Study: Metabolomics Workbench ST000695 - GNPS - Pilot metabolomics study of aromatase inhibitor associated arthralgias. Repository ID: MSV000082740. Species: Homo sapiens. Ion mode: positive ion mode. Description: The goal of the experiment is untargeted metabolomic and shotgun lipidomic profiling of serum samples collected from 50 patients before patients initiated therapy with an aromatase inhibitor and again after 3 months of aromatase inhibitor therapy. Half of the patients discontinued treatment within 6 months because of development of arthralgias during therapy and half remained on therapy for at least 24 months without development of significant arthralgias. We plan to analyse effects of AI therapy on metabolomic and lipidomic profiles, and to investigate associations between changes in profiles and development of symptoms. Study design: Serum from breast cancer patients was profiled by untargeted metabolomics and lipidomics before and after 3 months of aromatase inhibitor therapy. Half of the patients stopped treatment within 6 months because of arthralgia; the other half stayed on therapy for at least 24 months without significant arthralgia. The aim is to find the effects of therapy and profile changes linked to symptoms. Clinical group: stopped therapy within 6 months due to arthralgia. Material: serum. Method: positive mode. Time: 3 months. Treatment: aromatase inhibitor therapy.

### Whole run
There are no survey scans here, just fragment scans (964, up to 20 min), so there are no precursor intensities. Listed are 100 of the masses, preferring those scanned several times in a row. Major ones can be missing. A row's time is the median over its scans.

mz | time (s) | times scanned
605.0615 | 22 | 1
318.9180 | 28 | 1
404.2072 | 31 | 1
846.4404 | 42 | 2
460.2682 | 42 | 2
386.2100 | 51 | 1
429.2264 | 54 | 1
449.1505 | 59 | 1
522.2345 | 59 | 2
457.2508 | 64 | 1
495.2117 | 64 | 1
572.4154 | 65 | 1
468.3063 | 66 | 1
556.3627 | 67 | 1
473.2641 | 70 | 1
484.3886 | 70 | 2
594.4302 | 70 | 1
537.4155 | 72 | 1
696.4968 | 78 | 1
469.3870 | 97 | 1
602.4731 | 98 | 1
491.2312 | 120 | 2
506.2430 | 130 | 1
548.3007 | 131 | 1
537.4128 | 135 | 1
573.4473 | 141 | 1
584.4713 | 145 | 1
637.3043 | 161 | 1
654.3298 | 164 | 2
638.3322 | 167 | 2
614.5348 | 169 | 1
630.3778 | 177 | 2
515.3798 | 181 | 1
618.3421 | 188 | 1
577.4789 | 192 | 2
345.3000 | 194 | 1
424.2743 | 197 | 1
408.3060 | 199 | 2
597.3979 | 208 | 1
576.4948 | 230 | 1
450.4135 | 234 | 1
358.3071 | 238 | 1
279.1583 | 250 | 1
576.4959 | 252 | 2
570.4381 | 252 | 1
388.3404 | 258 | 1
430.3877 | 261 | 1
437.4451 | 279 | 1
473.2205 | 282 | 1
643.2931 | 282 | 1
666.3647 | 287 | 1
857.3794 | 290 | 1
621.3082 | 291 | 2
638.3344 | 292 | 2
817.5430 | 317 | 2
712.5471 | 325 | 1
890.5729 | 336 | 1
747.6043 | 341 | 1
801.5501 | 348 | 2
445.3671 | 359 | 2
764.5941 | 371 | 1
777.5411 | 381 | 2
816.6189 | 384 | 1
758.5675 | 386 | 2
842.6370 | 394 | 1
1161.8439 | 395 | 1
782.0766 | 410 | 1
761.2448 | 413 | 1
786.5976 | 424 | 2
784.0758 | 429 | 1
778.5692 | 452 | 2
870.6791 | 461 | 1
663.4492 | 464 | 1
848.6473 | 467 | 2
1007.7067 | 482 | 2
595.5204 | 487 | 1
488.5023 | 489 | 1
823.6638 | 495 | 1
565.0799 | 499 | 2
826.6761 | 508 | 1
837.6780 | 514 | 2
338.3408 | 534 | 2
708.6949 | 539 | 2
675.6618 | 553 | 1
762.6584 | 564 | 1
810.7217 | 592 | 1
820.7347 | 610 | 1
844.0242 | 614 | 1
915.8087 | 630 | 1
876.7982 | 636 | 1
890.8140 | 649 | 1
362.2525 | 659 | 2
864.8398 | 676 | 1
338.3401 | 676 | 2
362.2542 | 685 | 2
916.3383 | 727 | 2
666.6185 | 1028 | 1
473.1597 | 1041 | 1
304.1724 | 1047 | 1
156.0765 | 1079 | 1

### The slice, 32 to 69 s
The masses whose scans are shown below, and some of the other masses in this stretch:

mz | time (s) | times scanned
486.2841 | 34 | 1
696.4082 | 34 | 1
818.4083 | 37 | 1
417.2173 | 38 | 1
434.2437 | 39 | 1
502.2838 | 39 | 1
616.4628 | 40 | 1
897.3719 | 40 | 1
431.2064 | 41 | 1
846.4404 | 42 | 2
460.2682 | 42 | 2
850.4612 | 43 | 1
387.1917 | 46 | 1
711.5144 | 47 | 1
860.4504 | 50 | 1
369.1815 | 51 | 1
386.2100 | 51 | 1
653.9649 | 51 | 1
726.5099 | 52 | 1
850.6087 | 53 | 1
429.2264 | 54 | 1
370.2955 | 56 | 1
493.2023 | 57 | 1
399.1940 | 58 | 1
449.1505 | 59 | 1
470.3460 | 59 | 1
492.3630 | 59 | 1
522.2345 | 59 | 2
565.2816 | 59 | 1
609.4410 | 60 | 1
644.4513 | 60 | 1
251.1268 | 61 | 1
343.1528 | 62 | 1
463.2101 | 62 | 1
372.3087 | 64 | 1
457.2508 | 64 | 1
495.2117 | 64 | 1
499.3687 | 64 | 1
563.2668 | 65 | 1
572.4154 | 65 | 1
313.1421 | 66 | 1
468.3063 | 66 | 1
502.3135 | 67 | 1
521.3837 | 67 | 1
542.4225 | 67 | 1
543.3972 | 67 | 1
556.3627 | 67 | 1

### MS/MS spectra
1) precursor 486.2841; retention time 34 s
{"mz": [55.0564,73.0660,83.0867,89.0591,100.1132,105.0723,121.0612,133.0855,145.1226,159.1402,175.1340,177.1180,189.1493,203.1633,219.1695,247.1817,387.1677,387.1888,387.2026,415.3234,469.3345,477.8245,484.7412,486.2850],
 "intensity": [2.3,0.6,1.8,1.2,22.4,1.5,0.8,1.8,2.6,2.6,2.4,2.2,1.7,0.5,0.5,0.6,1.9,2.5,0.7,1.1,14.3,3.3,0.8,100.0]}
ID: Small ions: 100.1132 C6H14N+, 89.0591 C4H9O2+, 83.0867 C6H11+. No confident formula. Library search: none.

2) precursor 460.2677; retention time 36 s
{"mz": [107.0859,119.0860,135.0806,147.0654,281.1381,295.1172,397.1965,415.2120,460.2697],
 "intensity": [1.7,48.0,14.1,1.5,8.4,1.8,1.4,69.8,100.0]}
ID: Ion formula probably C26H38NO6+. Estimated probability 0.59.
Peaks:
  m/z 119.0860 C9H11+
  m/z 135.0806 C9H11O+
  m/z 281.1381 C15H21O5+
  m/z 415.2120 C24H31O6+ (C2H7N lost)
  m/z 460.2697 C26H38NO6+ precursor

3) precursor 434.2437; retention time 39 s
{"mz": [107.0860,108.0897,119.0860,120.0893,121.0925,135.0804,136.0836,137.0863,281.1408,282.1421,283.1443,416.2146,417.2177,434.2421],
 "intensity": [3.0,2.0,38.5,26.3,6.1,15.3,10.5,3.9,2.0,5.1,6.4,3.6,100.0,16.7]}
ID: Mass differences fit NH3 to 417.2177. Candidate ion formulas, none certain: C26H32N3O3+ 0.52. If right, neutral C26H31N3O3, [M+H]+. Assuming C26H32N3O3+: fragment formulas: 417.2177 C26H29N2O3+, 283.1443 C17H19N2O2+, 135.0804 C9H11O+, 119.0860 C9H11+. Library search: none.

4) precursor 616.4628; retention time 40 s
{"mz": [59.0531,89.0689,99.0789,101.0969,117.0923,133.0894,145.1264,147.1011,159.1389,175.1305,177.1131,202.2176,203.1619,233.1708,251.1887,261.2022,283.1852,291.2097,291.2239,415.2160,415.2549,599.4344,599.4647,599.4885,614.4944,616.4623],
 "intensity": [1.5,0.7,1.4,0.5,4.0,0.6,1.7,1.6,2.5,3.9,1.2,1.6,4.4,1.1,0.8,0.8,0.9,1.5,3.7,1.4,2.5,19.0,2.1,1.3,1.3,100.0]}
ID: Small ions: 159.1389 C9H19O2+, 117.0923 C6H13O2+. No confident formula. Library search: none.

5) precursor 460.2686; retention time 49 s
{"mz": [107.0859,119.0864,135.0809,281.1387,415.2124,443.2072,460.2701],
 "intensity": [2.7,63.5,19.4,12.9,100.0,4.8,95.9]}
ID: Ion formula probably C26H38NO6+. Estimated probability 0.59.
Peaks:
  m/z 119.0864 C9H11+
  m/z 135.0809 C9H11O+
  m/z 281.1387 C15H21O5+
  m/z 415.2124 C24H31O6+ (C2H7N lost)
  m/z 460.2701 C26H38NO6+ precursor

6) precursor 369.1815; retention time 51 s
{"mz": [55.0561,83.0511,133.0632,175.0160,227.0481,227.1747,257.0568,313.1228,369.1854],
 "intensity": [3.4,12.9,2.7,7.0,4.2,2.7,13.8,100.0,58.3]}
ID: Mass differences fit C4H8 to 313.1228. Candidate ion formulas, none certain: C19H30O5P+ 0.47; C24H26NaO2+ 0.09. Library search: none.

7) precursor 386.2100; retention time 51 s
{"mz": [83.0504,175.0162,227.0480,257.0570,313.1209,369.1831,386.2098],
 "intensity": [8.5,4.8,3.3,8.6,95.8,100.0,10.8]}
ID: Ion formula probably C19H33NO5P+. Estimated probability 0.57.
Peaks:
  m/z 83.0504 C5H7O+
  m/z 175.0162 C6H8O4P+
  m/z 257.0570 C11H14O5P+
  m/z 313.1209 C15H22O5P+ (C4H11N lost)
  m/z 369.1831 C19H30O5P+ (NH3 lost)
  m/z 386.2098 C19H33NO5P+ precursor

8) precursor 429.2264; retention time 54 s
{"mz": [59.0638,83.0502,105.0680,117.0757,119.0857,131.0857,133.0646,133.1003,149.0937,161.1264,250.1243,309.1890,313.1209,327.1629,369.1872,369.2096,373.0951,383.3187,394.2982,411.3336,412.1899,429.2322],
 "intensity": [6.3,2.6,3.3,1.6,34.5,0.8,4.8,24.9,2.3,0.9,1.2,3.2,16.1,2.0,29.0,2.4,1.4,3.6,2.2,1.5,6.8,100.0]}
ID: Small ions: 119.0857 C9H11+, 83.0502 C5H7O+. No confident formula. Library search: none.

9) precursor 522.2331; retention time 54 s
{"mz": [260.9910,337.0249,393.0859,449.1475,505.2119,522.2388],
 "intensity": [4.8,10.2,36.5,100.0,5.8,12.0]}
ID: Candidate ion formulas, none certain: C23H40NO10S+ 0.23. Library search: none.

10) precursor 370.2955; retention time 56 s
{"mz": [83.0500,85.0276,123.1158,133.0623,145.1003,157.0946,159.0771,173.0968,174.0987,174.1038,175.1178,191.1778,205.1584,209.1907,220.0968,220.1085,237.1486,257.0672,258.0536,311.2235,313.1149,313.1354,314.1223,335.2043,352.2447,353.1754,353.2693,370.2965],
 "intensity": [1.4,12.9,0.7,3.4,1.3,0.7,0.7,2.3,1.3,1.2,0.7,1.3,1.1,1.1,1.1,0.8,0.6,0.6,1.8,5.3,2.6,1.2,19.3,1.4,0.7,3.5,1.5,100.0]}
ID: Composition C21H40NO4+; not identified further.

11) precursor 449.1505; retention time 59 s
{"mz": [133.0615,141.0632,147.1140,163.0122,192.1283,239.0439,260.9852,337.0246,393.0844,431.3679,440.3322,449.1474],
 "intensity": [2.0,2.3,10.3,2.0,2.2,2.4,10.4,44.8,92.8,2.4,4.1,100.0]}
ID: Ion formula probably C19H31O8P2+. A better scan would help confirm this.

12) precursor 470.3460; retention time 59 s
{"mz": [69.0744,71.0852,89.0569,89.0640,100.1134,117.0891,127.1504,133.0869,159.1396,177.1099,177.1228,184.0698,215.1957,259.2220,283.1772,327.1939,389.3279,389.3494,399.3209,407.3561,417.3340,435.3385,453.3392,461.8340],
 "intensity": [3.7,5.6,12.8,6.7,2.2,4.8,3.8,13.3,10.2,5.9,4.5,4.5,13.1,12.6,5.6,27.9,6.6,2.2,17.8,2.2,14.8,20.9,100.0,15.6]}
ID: Small ions: 133.0869 C6H13O3+, 71.0852 C5H11+. No confident formula. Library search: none.

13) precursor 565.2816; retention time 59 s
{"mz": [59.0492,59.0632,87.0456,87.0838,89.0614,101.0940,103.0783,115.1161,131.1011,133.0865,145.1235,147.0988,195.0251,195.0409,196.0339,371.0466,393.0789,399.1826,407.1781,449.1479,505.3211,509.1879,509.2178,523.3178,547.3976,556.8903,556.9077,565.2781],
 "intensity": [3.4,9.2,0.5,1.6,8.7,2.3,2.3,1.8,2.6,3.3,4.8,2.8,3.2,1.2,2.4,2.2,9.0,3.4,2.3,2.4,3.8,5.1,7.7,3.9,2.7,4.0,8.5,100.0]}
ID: Small ions: 145.1235 C8H17O2+, 59.0492 C3H7O+. No confident formula. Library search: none.

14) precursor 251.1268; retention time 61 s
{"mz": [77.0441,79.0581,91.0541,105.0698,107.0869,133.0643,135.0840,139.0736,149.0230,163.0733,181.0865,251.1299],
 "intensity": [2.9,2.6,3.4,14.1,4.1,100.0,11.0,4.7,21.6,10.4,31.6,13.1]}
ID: Ion C14H19O4+, likely [M+H]+ of C14H18O4; structure open. Estimated probability 0.94.
Peaks:
  m/z 105.0698 C8H9+
  m/z 107.0869 C8H11+
  m/z 133.0643 C9H9O+
  m/z 149.0230 C8H5O3+
  m/z 181.0865 C10H13O3+ (C4H6O lost)
  m/z 251.1299 C14H19O4+ precursor
Ranked candidates for C14H18O4 [M+H]+:
  2-methylpropanoyloxymethyl 4-ethylbenzoate, CCc1ccc(C(=O)OCOC(=O)C(C)C)cc1: 16%
  something else: 84%

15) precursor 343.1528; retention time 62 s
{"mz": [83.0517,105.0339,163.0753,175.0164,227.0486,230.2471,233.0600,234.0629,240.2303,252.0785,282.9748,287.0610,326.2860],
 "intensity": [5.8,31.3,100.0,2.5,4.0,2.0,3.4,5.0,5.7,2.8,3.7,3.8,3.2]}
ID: [M+H]+ of C20H22O5; best candidate, uncertain: Di(propylene glycol) dibenzoate, CC(COCC(C)OC(=O)c1ccccc1)OC(=O)c1ccccc1. Estimated probability 0.67. Likely class: Benzene and substituted derivatives.
Peaks:
  m/z 105.0339 C7H5O+
  m/z 163.0753 C10H11O2+
Ranked candidates for C20H22O5 [M+H]+:
  Di(propylene glycol) dibenzoate, CC(COCC(C)OC(=O)c1ccccc1)OC(=O)c1ccccc1: 67%
  2-(2-benzoyloxypropoxy)propyl benzoate, CC(COC(=O)c1ccccc1)OCC(C)OC(=O)c1ccccc1: 9%
  3-(3-benzoyloxypropoxy)propyl benzoate, O=C(OCCCOCCCOC(=O)c1ccccc1)c1ccccc1: 8%
  2-(1-benzoyloxypropan-2-yloxy)propyl benzoate, CC(COC(=O)c1ccccc1)OC(C)COC(=O)c1ccccc1: 8%
  something else: 8%

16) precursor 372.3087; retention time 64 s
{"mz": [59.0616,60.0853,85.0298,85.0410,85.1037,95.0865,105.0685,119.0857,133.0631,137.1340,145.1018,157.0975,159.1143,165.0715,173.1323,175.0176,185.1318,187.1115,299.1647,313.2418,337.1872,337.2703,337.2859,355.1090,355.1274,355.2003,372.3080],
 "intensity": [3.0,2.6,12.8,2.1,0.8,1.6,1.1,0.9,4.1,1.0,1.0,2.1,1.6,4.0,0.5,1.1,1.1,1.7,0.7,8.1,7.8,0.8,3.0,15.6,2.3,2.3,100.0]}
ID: Small ions: 165.0715 C13H9+, 145.1018 C11H13+, 137.1340 C10H17+, 119.0857 C9H11+, 95.0865 C7H11+, 85.0410 C3H5N2O+, 59.0616 C2H7N2+. No confident formula. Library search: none.

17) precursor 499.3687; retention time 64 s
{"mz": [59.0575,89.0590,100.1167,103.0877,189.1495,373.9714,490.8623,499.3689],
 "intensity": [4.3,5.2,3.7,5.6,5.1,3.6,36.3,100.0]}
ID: Small ions: 103.0877 C4H11N2O+, 89.0590 C4H9O2+. No confident formula. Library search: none.

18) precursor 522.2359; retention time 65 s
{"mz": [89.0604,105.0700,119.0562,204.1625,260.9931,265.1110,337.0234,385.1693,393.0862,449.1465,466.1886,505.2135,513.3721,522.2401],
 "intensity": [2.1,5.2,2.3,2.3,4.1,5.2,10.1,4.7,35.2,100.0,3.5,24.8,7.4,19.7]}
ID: Mass differences fit NH3 to 505.2135. Small ions: 105.0700 C8H9+. No confident formula. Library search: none.

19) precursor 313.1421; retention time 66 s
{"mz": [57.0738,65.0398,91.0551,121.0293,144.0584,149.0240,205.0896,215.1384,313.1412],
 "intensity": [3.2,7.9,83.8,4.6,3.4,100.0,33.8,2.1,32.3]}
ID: Likely Benzyl butyl phthalate, CCCCOC(=O)c1ccccc1C(=O)OCc1ccccc1 or a close isomer (C19H20O4, [M+H]+). Estimated probability 0.81. Likely class: Benzene and substituted derivatives.
Peaks:
  m/z 65.0398 C5H5+
  m/z 91.0551 C7H7+
  m/z 121.0293 C7H5O2+
  m/z 149.0240 C8H5O3+
  m/z 313.1412 C19H21O4+ precursor
Ranked candidates for C19H20O4 [M+H]+:
  Benzyl butyl phthalate, CCCCOC(=O)c1ccccc1C(=O)OCc1ccccc1: 48%
  something else: 52%

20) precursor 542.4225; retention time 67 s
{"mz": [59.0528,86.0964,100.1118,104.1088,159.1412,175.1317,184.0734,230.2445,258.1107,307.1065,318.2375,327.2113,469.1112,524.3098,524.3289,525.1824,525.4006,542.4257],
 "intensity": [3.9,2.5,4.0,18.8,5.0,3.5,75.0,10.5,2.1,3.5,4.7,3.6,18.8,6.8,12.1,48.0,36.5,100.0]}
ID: Mass differences fit NH3 to 525.4006. Small ions: 100.1118 C6H14N+. No confident formula. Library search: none.

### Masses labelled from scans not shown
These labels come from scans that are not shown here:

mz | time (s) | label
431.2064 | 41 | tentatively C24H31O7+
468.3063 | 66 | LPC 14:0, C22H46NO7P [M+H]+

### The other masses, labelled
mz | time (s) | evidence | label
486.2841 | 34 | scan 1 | unknown
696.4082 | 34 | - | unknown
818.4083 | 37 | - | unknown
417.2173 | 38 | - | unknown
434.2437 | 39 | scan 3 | unknown
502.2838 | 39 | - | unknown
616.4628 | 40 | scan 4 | unknown
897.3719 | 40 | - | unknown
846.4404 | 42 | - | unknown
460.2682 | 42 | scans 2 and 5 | tentatively C26H38NO6+
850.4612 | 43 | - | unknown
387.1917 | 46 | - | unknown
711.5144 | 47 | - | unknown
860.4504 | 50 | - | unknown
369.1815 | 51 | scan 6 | unknown
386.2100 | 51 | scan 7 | tentatively C19H33NO5P+
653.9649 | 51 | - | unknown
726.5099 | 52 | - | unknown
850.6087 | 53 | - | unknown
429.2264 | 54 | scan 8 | unknown
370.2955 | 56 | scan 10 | probably C21H40NO4+
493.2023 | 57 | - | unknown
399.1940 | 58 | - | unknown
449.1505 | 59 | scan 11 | tentatively C19H31O8P2+
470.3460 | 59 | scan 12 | unknown
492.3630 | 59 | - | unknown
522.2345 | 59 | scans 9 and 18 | unknown
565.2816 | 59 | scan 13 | unknown
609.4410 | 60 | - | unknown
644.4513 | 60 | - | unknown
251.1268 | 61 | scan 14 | probably C14H18O4 [M+H]+
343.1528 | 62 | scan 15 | tentatively Di(propylene glycol) dibenzoate, C20H22O5 [M+H]+, usually a lab contaminant
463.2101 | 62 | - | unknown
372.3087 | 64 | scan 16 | unknown
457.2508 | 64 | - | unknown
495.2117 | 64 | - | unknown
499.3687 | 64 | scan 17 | unknown
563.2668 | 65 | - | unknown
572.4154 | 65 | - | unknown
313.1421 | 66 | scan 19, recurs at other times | likely Benzyl butyl phthalate or an isomer, C19H20O4 [M+H]+, usually a lab contaminant (perhaps background, or a peak's tail)
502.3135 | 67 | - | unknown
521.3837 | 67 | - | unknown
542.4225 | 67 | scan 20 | unknown
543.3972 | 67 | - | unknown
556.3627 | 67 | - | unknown